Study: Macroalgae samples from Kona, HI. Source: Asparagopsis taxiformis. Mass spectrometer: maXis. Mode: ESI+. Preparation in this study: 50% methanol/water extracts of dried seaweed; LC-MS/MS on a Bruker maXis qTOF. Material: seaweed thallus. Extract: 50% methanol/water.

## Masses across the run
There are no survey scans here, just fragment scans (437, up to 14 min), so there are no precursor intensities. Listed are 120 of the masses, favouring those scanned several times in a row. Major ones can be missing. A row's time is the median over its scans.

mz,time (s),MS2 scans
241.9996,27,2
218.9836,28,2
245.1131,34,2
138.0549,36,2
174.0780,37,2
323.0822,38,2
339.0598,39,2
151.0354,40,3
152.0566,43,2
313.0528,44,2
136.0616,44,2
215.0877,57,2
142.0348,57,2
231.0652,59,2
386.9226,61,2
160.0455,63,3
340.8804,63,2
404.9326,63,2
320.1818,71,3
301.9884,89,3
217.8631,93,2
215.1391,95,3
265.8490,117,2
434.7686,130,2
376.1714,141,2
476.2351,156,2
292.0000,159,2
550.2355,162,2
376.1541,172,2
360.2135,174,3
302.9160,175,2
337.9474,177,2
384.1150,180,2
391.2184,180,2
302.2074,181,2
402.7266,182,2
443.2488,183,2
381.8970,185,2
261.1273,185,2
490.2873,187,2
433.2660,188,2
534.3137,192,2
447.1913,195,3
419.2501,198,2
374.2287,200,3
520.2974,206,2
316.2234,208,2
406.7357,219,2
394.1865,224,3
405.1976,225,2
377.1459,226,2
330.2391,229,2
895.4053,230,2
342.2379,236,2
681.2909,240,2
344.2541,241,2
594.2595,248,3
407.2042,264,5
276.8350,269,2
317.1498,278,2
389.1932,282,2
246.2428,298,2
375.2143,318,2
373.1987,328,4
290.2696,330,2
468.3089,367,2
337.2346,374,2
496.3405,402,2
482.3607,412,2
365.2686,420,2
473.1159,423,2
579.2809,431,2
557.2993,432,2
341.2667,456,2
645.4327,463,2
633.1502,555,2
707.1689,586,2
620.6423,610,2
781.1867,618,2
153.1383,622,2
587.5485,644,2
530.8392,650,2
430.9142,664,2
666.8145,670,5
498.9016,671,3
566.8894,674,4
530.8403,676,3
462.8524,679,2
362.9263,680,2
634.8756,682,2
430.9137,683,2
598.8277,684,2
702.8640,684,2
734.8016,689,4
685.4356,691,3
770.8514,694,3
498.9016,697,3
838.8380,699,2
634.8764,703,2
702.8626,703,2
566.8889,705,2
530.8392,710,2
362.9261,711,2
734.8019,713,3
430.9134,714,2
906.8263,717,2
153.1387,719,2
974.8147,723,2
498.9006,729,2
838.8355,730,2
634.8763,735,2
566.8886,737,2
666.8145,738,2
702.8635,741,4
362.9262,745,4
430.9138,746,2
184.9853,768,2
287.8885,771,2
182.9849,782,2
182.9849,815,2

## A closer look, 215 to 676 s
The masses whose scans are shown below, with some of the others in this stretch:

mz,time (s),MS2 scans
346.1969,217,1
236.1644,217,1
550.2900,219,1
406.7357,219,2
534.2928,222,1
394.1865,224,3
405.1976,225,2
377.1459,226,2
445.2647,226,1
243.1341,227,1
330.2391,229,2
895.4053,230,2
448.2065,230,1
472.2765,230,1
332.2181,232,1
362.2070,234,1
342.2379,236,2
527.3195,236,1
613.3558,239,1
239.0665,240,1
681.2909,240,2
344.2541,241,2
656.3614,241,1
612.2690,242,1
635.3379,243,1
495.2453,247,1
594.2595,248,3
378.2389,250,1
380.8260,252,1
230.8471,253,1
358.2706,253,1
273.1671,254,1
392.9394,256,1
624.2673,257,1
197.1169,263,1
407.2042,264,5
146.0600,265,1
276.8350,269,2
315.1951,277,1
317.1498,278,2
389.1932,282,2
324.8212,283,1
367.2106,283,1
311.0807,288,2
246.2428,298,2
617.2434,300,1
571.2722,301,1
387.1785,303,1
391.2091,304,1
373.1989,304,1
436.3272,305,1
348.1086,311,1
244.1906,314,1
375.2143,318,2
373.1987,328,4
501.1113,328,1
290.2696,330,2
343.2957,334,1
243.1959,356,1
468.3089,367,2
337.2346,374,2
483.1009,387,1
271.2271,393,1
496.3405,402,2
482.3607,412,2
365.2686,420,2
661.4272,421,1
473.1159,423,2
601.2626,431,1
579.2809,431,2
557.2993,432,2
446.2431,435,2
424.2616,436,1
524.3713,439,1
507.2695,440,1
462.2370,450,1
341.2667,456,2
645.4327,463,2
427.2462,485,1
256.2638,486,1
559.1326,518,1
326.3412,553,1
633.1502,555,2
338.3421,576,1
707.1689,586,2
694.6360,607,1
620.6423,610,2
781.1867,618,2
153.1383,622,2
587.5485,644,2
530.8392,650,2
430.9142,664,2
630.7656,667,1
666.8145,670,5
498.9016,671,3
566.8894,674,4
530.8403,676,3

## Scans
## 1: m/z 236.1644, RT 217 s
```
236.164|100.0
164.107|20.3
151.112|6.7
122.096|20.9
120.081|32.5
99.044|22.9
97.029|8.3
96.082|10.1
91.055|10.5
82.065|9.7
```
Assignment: Ion formula C14H22NO2+; adduct and structure open. Estimated probability 0.97.
Peak formulas, by exact mass:
m/z 82.065 C5H8N+
m/z 91.055 C7H7+
m/z 96.082 C6H10N+
m/z 97.029 C5H5O2+
m/z 99.044 C5H7O2+
m/z 120.081 C8H10N+
m/z 122.096 C8H12N+
m/z 151.112 C10H15O+
m/z 164.107 C10H14NO+
m/z 236.164 C14H22NO2+ precursor

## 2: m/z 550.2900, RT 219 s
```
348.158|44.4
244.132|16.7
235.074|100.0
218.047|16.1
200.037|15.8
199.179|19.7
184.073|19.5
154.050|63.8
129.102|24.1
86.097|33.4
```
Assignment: Fragments with one fitting formula: 154.050 C7H8NO3+, 86.097 C5H12N+.

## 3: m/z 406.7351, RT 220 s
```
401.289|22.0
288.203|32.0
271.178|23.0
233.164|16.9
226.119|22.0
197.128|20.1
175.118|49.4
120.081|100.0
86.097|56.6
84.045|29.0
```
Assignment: Fragments with one fitting formula: 120.081 C8H10N+, 86.097 C5H12N+, 84.045 C4H6NO+. Possible markers: 120.081 (phenylalanine immonium), 84.045 (glutamate or glutamine fragment).

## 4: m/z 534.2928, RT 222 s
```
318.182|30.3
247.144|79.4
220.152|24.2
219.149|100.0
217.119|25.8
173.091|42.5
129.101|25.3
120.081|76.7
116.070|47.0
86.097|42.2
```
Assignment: Fragments with one fitting formula: 120.081 C8H10N+, 116.070 C5H10NO2+, 86.097 C5H12N+. Possible markers: 120.081 (phenylalanine immonium).

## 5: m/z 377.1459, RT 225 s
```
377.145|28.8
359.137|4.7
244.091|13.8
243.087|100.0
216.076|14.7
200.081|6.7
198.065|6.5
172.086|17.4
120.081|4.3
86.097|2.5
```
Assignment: Best structure, with high confidence: Riboflavin, Cc1cc2nc3c(=O)[nH]c(=O)nc-3n(CC(O)C(O)C(O)CO)c2cc1C (C17H20N4O6, [M+H]+). Estimated probability 0.95. Class: Pteridines and derivatives.
Peak formulas, by exact mass:
m/z 120.081 C8H10N+
m/z 172.086 C10H10N3+
m/z 216.076 C11H10N3O2+
m/z 359.137 C17H19N4O5+
m/z 377.145 C17H21N4O6+ precursor
Chance of each structure for C17H20N4O6 [M+H]+:
Riboflavin, Cc1cc2nc3c(=O)[nH]c(=O)nc-3n(CC(O)C(O)C(O)CO)c2cc1C (0.95)
not listed (0.05)

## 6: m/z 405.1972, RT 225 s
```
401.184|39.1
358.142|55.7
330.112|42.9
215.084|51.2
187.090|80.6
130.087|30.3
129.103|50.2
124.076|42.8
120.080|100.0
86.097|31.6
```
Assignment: Fragments with one fitting formula: 130.087 C6H12NO2+, 129.103 C6H13N2O+, 124.076 C7H10NO+, 86.097 C5H12N+.

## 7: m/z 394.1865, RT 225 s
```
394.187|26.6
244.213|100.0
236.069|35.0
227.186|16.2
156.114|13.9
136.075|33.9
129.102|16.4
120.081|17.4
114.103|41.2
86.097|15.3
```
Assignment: Fragments with one fitting formula: 120.081 C8H10N+, 114.103 C5H12N3+, 86.097 C5H12N+. Possible markers: 120.081 (phenylalanine immonium).

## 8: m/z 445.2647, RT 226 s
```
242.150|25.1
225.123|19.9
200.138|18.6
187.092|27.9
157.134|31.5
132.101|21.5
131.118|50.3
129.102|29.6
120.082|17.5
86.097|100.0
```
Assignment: Fragments with one fitting formula: 157.134 C8H17N2O+, 131.118 C6H15N2O+, 86.097 C5H12N+.

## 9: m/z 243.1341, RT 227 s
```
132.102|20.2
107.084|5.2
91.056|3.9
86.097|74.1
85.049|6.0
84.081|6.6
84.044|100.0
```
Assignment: Ion formula C11H19N2O4+; adduct and structure open. Estimated probability 1.00. Class: Carboxylic acids and derivatives.
Peak formulas, by exact mass:
m/z 84.044 C4H6NO+
m/z 84.081 C5H10N+
m/z 86.097 C5H12N+
m/z 132.102 C6H14NO2+

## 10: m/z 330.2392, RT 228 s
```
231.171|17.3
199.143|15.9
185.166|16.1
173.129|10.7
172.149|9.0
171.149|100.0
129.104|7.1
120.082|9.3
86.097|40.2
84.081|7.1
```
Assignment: C16H32N3O4+; most likely C16H31N3O4 as [M+H]+. No structure assigned. Estimated probability 0.95.
Peak formulas, by exact mass:
m/z 84.081 C5H10N+
m/z 86.097 C5H12N+
m/z 171.149 C9H19N2O+
m/z 173.129 C8H17N2O2+
m/z 185.166 C10H21N2O+
m/z 231.171 C11H23N2O3+
Chance of each structure for C16H31N3O4 [M+H]+:
Val-Val-Ile, CCC(C)C(NC(=O)C(NC(=O)C(N)C(C)C)C(C)C)C(=O)O (0.25)
Val-Val-Leu, CC(C)CC(NC(=O)C(NC(=O)C(N)C(C)C)C(C)C)C(=O)O (0.16)
not listed (0.59)

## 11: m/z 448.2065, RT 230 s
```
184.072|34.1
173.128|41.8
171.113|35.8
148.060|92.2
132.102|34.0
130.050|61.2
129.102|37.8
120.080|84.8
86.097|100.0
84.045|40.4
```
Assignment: Fragments with one fitting formula: 171.113 C8H15N2O2+, 132.102 C6H14NO2+, 130.050 C5H8NO3+, 129.102 C6H13N2O+, 120.080 C8H10N+, 86.097 C5H12N+, 84.045 C4H6NO+. Possible markers: 120.080 (phenylalanine immonium), 84.045 (glutamate or glutamine fragment).

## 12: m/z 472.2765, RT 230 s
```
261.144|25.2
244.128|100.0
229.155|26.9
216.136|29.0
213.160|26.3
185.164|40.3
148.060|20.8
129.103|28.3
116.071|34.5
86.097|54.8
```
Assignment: Tentative composition C21H38N5O7+. The call may need more than this one scan. Estimated probability 0.74.
Peak formulas, by exact mass:
m/z 86.097 C5H12N+
m/z 116.071 C5H10NO2+
m/z 129.103 C6H13N2O+
m/z 148.060 C5H10NO4+
m/z 213.160 C11H21N2O2+
m/z 229.155 C11H21N2O3+
m/z 261.144 C11H21N2O5+

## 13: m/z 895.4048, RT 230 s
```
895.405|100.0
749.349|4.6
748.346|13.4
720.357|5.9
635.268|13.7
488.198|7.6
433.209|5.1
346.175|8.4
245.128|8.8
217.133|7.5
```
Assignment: No annotation.

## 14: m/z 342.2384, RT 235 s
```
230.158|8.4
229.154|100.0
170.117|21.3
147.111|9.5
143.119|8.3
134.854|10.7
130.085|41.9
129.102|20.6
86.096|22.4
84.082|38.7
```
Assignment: C17H32N3O4+; most likely C17H31N3O4 as [M+H]+. No structure assigned. Estimated probability 0.90.
Peak formulas, by exact mass:
m/z 84.082 C5H10N+
m/z 86.096 C5H12N+
m/z 129.102 C6H13N2O+
m/z 170.117 C9H16NO2+
m/z 229.154 C11H21N2O3+
Chance of each structure for C17H31N3O4 [M+H]+:
diprotin A, CCC(C)C(N)C(=O)N1CCCC1C(=O)NC(C(=O)O)C(C)CC (0.13)
not listed (0.87)

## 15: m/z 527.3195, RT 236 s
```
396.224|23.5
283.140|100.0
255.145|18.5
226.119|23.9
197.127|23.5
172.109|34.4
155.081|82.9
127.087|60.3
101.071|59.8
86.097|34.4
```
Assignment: Tentative composition C24H43N6O7+. Estimated probability 0.53.
Peak formulas, by exact mass:
m/z 86.097 C5H12N+
m/z 101.071 C4H9N2O+
m/z 127.087 C6H11N2O+
m/z 155.081 C7H11N2O2+
m/z 172.109 C7H14N3O2+
m/z 197.127 C8H15N5O+•
m/z 226.119 C10H16N3O3+
m/z 283.140 C12H19N4O4+
m/z 396.224 C18H30N5O5+

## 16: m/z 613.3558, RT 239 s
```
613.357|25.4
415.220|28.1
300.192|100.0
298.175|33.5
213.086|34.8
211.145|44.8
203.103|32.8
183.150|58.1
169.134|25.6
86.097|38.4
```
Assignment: Fragments with one fitting formula: 169.134 C9H17N2O+. Ranked ion formulas (unconfirmed): C28H49N6O9+ 0.09.

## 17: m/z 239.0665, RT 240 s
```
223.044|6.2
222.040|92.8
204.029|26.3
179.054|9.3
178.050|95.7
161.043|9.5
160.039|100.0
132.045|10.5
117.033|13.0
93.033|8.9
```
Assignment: C10H11N2O5+; most likely C10H7NO5 as [M+NH4]+. No structure assigned. Estimated probability 0.84.
Peak formulas, by exact mass:
m/z 93.033 C6H5O+
m/z 117.033 C8H5O+
m/z 132.045 C8H6NO+
m/z 160.039 C9H6NO2+
m/z 178.050 C9H8NO3+
m/z 204.029 C10H6NO4+
m/z 222.040 C10H8NO5+

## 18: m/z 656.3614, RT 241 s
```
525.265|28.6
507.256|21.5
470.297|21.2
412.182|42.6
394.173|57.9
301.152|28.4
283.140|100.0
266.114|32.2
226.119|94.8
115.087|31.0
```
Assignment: Fragments with one fitting formula: 115.087 C5H11N2O+.

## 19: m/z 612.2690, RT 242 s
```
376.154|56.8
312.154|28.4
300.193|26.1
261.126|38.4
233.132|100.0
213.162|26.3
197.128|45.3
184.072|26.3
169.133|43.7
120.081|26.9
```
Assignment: C27H42N5O9S+; most likely C27H41N5O9S as [M+H]+. No structure assigned. Estimated probability 0.81. Class: Carboxylic acids and derivatives. A better scan would help confirm this.
Peak formulas, by exact mass:
m/z 120.081 C8H10N+
m/z 169.133 C9H17N2O+
m/z 184.072 C7H10N3O3+
m/z 197.128 C10H17N2O2+
m/z 300.193 C14H26N3O4+
m/z 312.154 C18H22N3S+
m/z 376.154 C15H26N3O6S+

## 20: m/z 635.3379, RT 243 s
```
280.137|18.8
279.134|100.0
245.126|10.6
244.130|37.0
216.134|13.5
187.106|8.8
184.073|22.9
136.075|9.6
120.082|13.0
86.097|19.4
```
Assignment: Fragments with one fitting formula: 86.097 C5H12N+.

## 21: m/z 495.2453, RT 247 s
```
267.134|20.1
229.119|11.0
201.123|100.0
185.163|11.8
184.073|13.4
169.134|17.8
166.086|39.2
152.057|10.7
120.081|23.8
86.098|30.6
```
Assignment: C23H35N4O8+; most likely C23H34N4O8 as [M+H]+. No structure assigned. Estimated probability 0.95. Class: Polypeptides.
Peak formulas, by exact mass:
m/z 120.081 C8H10N+
m/z 152.057 C7H8N2O2+•
m/z 166.086 C7H10N4O+•
m/z 169.134 C9H17N2O+
m/z 201.123 C9H17N2O3+
m/z 229.119 C10H17N2O4+
m/z 267.134 C13H19N2O4+

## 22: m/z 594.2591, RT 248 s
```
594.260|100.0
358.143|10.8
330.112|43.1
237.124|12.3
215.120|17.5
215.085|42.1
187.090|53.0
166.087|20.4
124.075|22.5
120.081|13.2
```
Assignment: Tentative composition C27H40N5O8S+. This ion alone may not settle the call. Estimated probability 0.63.
Peak formulas, by exact mass:
m/z 120.081 C8H10N+
m/z 124.075 C7H10NO+
m/z 166.087 C9H12NO2+
m/z 187.090 C8H15N2OS+
m/z 237.124 C12H17N2O3+
m/z 330.112 C13H20N3O5S+
m/z 358.143 C15H24N3O5S+
m/z 594.260 C27H40N5O8S+ precursor

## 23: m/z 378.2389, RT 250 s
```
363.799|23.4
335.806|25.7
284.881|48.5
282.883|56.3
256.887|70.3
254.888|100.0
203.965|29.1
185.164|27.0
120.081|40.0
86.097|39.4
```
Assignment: Tentative composition C20H32N3O4+. Some main peaks are unassigned, so the spectrum may be mixed.

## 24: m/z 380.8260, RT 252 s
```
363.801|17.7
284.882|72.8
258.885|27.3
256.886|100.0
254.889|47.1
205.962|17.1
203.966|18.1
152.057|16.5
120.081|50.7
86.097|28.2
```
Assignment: Fragments with one fitting formula: 120.081 C8H10N+, 86.097 C5H12N+. Possible markers: 120.081 (phenylalanine immonium), 86.097 (leucine or isoleucine immonium).

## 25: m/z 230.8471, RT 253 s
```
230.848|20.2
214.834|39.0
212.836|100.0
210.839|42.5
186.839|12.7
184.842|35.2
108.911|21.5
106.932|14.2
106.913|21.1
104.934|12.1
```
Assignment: Reads as inorganic or metal-containing ion. Estimated probability 0.80.

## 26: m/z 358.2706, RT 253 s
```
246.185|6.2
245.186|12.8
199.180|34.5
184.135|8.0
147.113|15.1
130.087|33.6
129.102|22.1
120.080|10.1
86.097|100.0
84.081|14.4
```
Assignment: C18H36N3O4+; most likely C18H35N3O4 as [M+H]+. No structure assigned. A better scan would help confirm this. Estimated probability 0.82.
Peak formulas, by exact mass:
m/z 84.081 C5H10N+
m/z 86.097 C5H12N+
m/z 120.080 C8H10N+
m/z 129.102 C6H13N2O+
m/z 130.087 C6H12NO2+
m/z 147.113 C6H15N2O2+
m/z 199.180 C11H23N2O+
m/z 245.186 C12H25N2O3+
m/z 246.185 C16H24NO+
Chance of each structure for C18H35N3O4 [M+H]+:
Leu-leu-leu, CC(C)CC(N)C(=O)NC(CC(C)C)C(=O)NC(CC(C)C)C(=O)O (0.12)
Ile-Ile-Ile, CCC(C)C(N)C(=O)NC(C(=O)NC(C(=O)O)C(C)CC)C(C)CC (0.03)
not listed (0.85)

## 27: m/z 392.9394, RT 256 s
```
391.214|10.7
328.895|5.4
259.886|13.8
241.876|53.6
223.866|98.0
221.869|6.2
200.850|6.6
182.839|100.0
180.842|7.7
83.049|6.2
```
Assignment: Reads as inorganic or metal-containing ion. Estimated probability 0.65.

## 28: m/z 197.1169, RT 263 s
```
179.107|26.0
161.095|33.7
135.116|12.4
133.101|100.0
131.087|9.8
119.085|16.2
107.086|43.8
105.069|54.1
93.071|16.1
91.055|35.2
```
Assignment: [M+H]+ of C11H16O3, probably Loliolide, CC1(C)CC(O)CC2(C)OC(=O)C=C12. Estimated probability 0.87.
Peak formulas, by exact mass:
m/z 91.055 C7H7+
m/z 93.071 C7H9+
m/z 105.069 C8H9+
m/z 107.086 C8H11+
m/z 119.085 C9H11+
m/z 131.087 C10H11+
m/z 133.101 C10H13+
m/z 135.116 C10H15+
m/z 179.107 C11H15O2+
Chance of each structure for C11H16O3 [M+H]+:
Loliolide, CC1(C)CC(O)CC2(C)OC(=O)C=C12 (0.87)
not listed (0.13)

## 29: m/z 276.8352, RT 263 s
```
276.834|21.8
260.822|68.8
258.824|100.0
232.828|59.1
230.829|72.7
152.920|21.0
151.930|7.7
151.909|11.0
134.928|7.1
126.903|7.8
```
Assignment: Reads as inorganic or metal-containing ion. Estimated probability 0.80.

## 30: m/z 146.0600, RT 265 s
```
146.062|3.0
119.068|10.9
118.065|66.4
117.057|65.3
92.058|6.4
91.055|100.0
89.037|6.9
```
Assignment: Ion formula C9H8NO+; adduct and structure open. Estimated probability 1.00.
Peak formulas, by exact mass:
m/z 91.055 C7H7+
m/z 117.057 C8H7N+•
m/z 118.065 C8H8N+
m/z 146.062 C9H8NO+ precursor

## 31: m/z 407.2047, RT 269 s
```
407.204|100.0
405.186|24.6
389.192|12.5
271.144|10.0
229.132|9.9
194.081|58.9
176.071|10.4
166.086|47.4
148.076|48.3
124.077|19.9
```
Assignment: No annotation.

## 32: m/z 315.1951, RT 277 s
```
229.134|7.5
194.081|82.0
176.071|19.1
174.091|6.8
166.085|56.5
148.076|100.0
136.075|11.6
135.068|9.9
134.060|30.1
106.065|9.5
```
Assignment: Tentative composition C20H27O3+. A better scan would help confirm this. Some main peaks are unassigned, so the spectrum may be mixed.

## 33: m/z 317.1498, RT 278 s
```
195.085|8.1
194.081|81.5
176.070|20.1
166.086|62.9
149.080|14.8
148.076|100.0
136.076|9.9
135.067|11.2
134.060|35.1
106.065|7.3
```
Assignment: C17H21N2O4+; most likely C17H20N2O4 as [M+H]+. No structure assigned. Estimated probability 0.86.
Peak formulas, by exact mass:
m/z 106.065 C7H8N+
m/z 134.060 C8H8NO+
m/z 136.076 C8H10NO+
m/z 148.076 C9H10NO+
m/z 166.086 C9H12NO2+
m/z 176.070 C10H10NO2+
m/z 194.081 C10H12NO3+
Chance of each structure for C17H20N2O4 [M+H]+:
Cc1c(C=O)[nH]c(Cc2[nH]c(C=O)c(C)c2CCC(=O)O)c1C (in silico) (0.13)
Cc1c(C=O)[nH]c(Cc2[nH]c(C=O)c(CCC(=O)O)c2C)c1C (in silico) (0.03)
not listed (0.84)

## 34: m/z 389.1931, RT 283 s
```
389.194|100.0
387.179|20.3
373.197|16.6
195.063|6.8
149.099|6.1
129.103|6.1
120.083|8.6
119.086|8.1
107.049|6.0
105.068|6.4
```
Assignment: Fragments with one fitting formula: 129.103 C6H13N2O+, 119.086 C9H11+.

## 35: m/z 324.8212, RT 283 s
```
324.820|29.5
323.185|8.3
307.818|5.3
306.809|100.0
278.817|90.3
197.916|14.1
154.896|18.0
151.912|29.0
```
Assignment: Reads as inorganic or metal-containing ion. Estimated probability 0.80.

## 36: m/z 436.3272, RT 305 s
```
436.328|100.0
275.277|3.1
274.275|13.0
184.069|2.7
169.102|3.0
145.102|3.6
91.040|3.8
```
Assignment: Neutral losses: C6H10O5 to 274.275. Ranked ion formulas (unconfirmed): C22H46NO7+ 0.56. Assuming C22H46NO7+: peaks explained: 274.275 C16H36NO2+, 169.102 C13H13+, 145.102 C11H13+, 91.040 C3H7O3+.

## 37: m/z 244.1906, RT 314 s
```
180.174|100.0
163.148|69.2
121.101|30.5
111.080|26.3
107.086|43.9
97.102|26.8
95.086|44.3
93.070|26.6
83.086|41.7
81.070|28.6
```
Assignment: C13H26NO3+; most likely C13H25NO3 as [M+H]+. No structure assigned. Estimated probability 0.98. Class: Fatty Acyls.
Peak formulas, by exact mass:
m/z 81.070 C6H9+
m/z 83.086 C6H11+
m/z 93.070 C7H9+
m/z 95.086 C7H11+
m/z 97.102 C7H13+
m/z 107.086 C8H11+
m/z 111.080 C7H11O+
m/z 121.101 C9H13+
m/z 163.148 C12H19+
m/z 180.174 C12H22N+
Chance of each structure for C13H25NO3 [M+H]+:
13-amino-13-oxotridecanoic acid, NC(=O)CCCCCCCCCCCC(=O)O (in silico) (0.14)
not listed (0.86)

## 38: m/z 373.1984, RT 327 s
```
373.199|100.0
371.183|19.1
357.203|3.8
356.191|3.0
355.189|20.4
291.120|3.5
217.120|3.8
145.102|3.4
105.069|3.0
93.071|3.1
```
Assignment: Ion formula C20H30NaO5+; adduct and structure open. Estimated probability 0.91.
Peak formulas, by exact mass:
m/z 93.071 C7H9+
m/z 105.069 C8H9+
m/z 145.102 C11H13+
m/z 217.120 C12H18NaO2+
m/z 291.120 C14H20NaO5+
m/z 355.189 C20H28NaO4+
m/z 373.199 C20H30NaO5+ precursor

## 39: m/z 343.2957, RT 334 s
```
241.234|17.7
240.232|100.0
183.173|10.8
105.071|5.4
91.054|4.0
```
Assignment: Ion formula C19H39N2O3+; adduct and structure open. Estimated probability 1.00. Class: Carboxylic acids and derivatives.
Peak formulas, by exact mass:
m/z 91.054 C7H7+
m/z 105.071 C8H9+
m/z 240.232 C15H30NO+

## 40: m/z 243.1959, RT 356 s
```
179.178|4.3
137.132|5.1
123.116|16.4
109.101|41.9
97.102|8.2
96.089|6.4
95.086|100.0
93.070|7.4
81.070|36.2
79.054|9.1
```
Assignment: Ion formula C14H27O3+; adduct and structure open. Estimated probability 1.00.
Peak formulas, by exact mass:
m/z 79.054 C6H7+
m/z 81.070 C6H9+
m/z 93.070 C7H9+
m/z 95.086 C7H11+
m/z 97.102 C7H13+
m/z 109.101 C8H13+
m/z 123.116 C9H15+
m/z 137.132 C10H17+

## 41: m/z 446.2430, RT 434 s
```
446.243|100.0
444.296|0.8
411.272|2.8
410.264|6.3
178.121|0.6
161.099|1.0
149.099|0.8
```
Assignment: Ion formula C24H38ClNNaO3+; adduct and structure open. This ion alone may not settle the call.

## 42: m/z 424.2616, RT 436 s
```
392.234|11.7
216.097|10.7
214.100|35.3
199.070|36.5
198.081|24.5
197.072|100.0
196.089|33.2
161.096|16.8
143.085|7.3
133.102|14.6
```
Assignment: Tentatively CCCCCC(CC=CCCC(=O)NCC(=CCl)C1=C(C)CCC(C)C1=O)OC or a related isomer (C24H38ClNO3, [M+H]+). Estimated probability 0.54. Class: Prenol lipids.
Peak formulas, by exact mass:
m/z 133.102 C10H13+
m/z 161.096 C11H13O+
m/z 196.089 C11H15ClN+
m/z 197.072 C11H14ClO+
m/z 198.081 C11H15ClO+•
m/z 214.100 C11H17ClNO+
m/z 392.234 C23H35ClNO2+

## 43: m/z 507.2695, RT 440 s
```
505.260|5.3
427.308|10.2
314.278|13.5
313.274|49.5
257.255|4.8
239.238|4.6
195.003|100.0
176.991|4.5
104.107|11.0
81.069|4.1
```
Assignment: Likely the lipid LPG 16:0 (C22H45O9P, [M+Na]+). This ion alone may not settle the call. Estimated probability 0.85.
Peak formulas, by exact mass:
m/z 81.069 C6H9+
m/z 195.003 C3H9NaO6P+
m/z 239.238 C16H31O+
m/z 313.274 C19H37O3+

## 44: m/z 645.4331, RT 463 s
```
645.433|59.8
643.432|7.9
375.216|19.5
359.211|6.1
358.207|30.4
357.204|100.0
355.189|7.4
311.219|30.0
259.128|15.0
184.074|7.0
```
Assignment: Tentatively CCCCCCCCCCCCC(=O)OC(CO)COC(=O)CCCC=CCC1C(=O)CC(O)C1C=CC(O)CCCCC or a related isomer (C36H62O8, [M+Na]+). Estimated probability 0.51. Class: Fatty Acyls.
Peak formulas, by exact mass:
m/z 355.189 C20H28NaO4+
m/z 357.204 C20H30NaO4+
m/z 645.433 C36H62NaO8+ precursor

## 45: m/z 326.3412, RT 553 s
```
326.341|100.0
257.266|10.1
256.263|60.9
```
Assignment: C21H44NO+; most likely C21H43NO as [M+H]+. No structure assigned. Estimated probability 0.99.
Peak formulas, by exact mass:
m/z 256.263 C16H34NO+
m/z 326.341 C21H44NO+ precursor

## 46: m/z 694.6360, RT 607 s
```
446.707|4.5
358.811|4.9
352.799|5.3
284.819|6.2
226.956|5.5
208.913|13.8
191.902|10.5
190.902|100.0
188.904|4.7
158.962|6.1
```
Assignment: Reads as inorganic or metal-containing ion. Estimated probability 0.80.

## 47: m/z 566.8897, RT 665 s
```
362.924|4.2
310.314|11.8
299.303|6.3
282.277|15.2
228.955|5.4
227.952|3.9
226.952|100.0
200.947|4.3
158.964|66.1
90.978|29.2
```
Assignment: Reads as salt cluster ion. Estimated probability 0.82.

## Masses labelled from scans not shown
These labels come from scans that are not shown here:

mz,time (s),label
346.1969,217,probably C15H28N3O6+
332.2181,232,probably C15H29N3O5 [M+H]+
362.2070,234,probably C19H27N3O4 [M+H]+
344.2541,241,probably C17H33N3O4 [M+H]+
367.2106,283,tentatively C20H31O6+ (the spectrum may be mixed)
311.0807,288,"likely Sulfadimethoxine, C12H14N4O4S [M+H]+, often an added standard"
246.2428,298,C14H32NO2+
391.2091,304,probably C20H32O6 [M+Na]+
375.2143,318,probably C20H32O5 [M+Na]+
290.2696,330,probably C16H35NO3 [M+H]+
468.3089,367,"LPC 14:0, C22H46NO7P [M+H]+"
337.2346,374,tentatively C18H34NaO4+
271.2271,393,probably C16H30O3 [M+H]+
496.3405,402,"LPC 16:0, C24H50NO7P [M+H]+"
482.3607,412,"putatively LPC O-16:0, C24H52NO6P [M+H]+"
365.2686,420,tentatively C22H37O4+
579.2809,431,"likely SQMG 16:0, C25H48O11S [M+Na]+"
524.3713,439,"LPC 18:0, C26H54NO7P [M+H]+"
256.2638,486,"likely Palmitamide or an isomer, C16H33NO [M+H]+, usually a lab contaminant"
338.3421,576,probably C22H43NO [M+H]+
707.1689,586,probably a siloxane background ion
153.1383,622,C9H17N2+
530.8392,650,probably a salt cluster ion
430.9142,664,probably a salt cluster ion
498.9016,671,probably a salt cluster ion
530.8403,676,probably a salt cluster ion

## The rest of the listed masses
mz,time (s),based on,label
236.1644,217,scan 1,C14H22NO2+
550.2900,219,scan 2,no label
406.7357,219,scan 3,no label
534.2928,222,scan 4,no label
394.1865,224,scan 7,no label
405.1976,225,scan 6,no label
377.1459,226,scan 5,"Riboflavin, C17H20N4O6 [M+H]+"
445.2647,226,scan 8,no label
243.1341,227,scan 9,C11H19N2O4+
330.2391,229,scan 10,probably C16H31N3O4 [M+H]+
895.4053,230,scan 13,no label
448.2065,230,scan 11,no label
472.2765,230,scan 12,tentatively C21H38N5O7+
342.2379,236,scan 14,probably C17H31N3O4 [M+H]+
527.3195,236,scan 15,tentatively C24H43N6O7+
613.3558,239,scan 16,no label
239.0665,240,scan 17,probably C10H7NO5 [M+NH4]+
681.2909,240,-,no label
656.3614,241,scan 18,no label
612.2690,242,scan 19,probably C27H41N5O9S [M+H]+
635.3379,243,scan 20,no label
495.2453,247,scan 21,probably C23H34N4O8 [M+H]+
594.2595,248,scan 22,tentatively C27H40N5O8S+
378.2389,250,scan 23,tentatively C20H32N3O4+ (the spectrum may be mixed)
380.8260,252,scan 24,no label
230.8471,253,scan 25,probably an inorganic or metal-containing ion
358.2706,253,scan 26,probably C18H35N3O4 [M+H]+
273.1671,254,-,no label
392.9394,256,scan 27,probably an inorganic or metal-containing ion
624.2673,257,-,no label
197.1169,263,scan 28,"likely Loliolide, C11H16O3 [M+H]+"
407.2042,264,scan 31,no label
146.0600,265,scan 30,C9H8NO+
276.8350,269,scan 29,probably an inorganic or metal-containing ion
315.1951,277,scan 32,tentatively C20H27O3+ (the spectrum may be mixed)
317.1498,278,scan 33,probably C17H20N2O4 [M+H]+
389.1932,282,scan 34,no label
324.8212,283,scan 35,probably an inorganic or metal-containing ion
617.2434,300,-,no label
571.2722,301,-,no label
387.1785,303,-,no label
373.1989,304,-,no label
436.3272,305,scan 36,no label
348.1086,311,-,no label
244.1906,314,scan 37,probably C13H25NO3 [M+H]+
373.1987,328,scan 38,C20H30NaO5+
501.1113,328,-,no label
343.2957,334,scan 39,C19H39N2O3+
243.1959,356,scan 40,C14H27O3+
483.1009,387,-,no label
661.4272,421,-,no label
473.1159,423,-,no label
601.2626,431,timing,probably [M+2Na-H]+ of the molecule that gives 579.2809 (likely SQMG 16:0)
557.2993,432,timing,probably [M+H]+ of the molecule that gives 579.2809 (likely SQMG 16:0)
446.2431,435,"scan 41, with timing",probably [M+Na]+ of the molecule that gives 424.2616 (C24H38ClNO3)
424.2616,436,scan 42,"tentatively CCCCCC(CC=CCCC(=O)NCC(=CCl)C1=C(C)CCC(C)C1=O)OC or an isomer, C24H38ClNO3 [M+H]+"
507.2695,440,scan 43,"likely LPG 16:0, C22H45O9P [M+Na]+"
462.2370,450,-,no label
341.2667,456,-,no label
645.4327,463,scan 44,"tentatively CCCCCCCCCCCCC(=O)OC(CO)COC(=O)CCCC=CCC1C(=O)CC(O)C1C=CC(O)CCCCC or an isomer, C36H62O8 [M+Na]+"
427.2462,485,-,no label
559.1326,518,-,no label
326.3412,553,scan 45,probably C21H43NO [M+H]+
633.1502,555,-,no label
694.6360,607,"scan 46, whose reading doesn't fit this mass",no label
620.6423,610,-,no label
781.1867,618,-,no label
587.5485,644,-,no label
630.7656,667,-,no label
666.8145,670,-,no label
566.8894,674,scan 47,probably a salt cluster ion

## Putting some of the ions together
- At 431 s, 3 masses probably come from one molecule, likely SQMG 16:0 (C25H48O11S): 579.2809 [M+Na]+, 557.2993 [M+H]+ and 601.2626 [M+2Na-H]+.
- At 436 s, 2 masses probably come from one molecule, tentatively CCCCCC(CC=CCCC(=O)NCC(=CCl)C1=C(C)CCC(C)C1=O)OC or an isomer (C24H38ClNO3): 424.2616 [M+H]+ and 446.2431 [M+Na]+.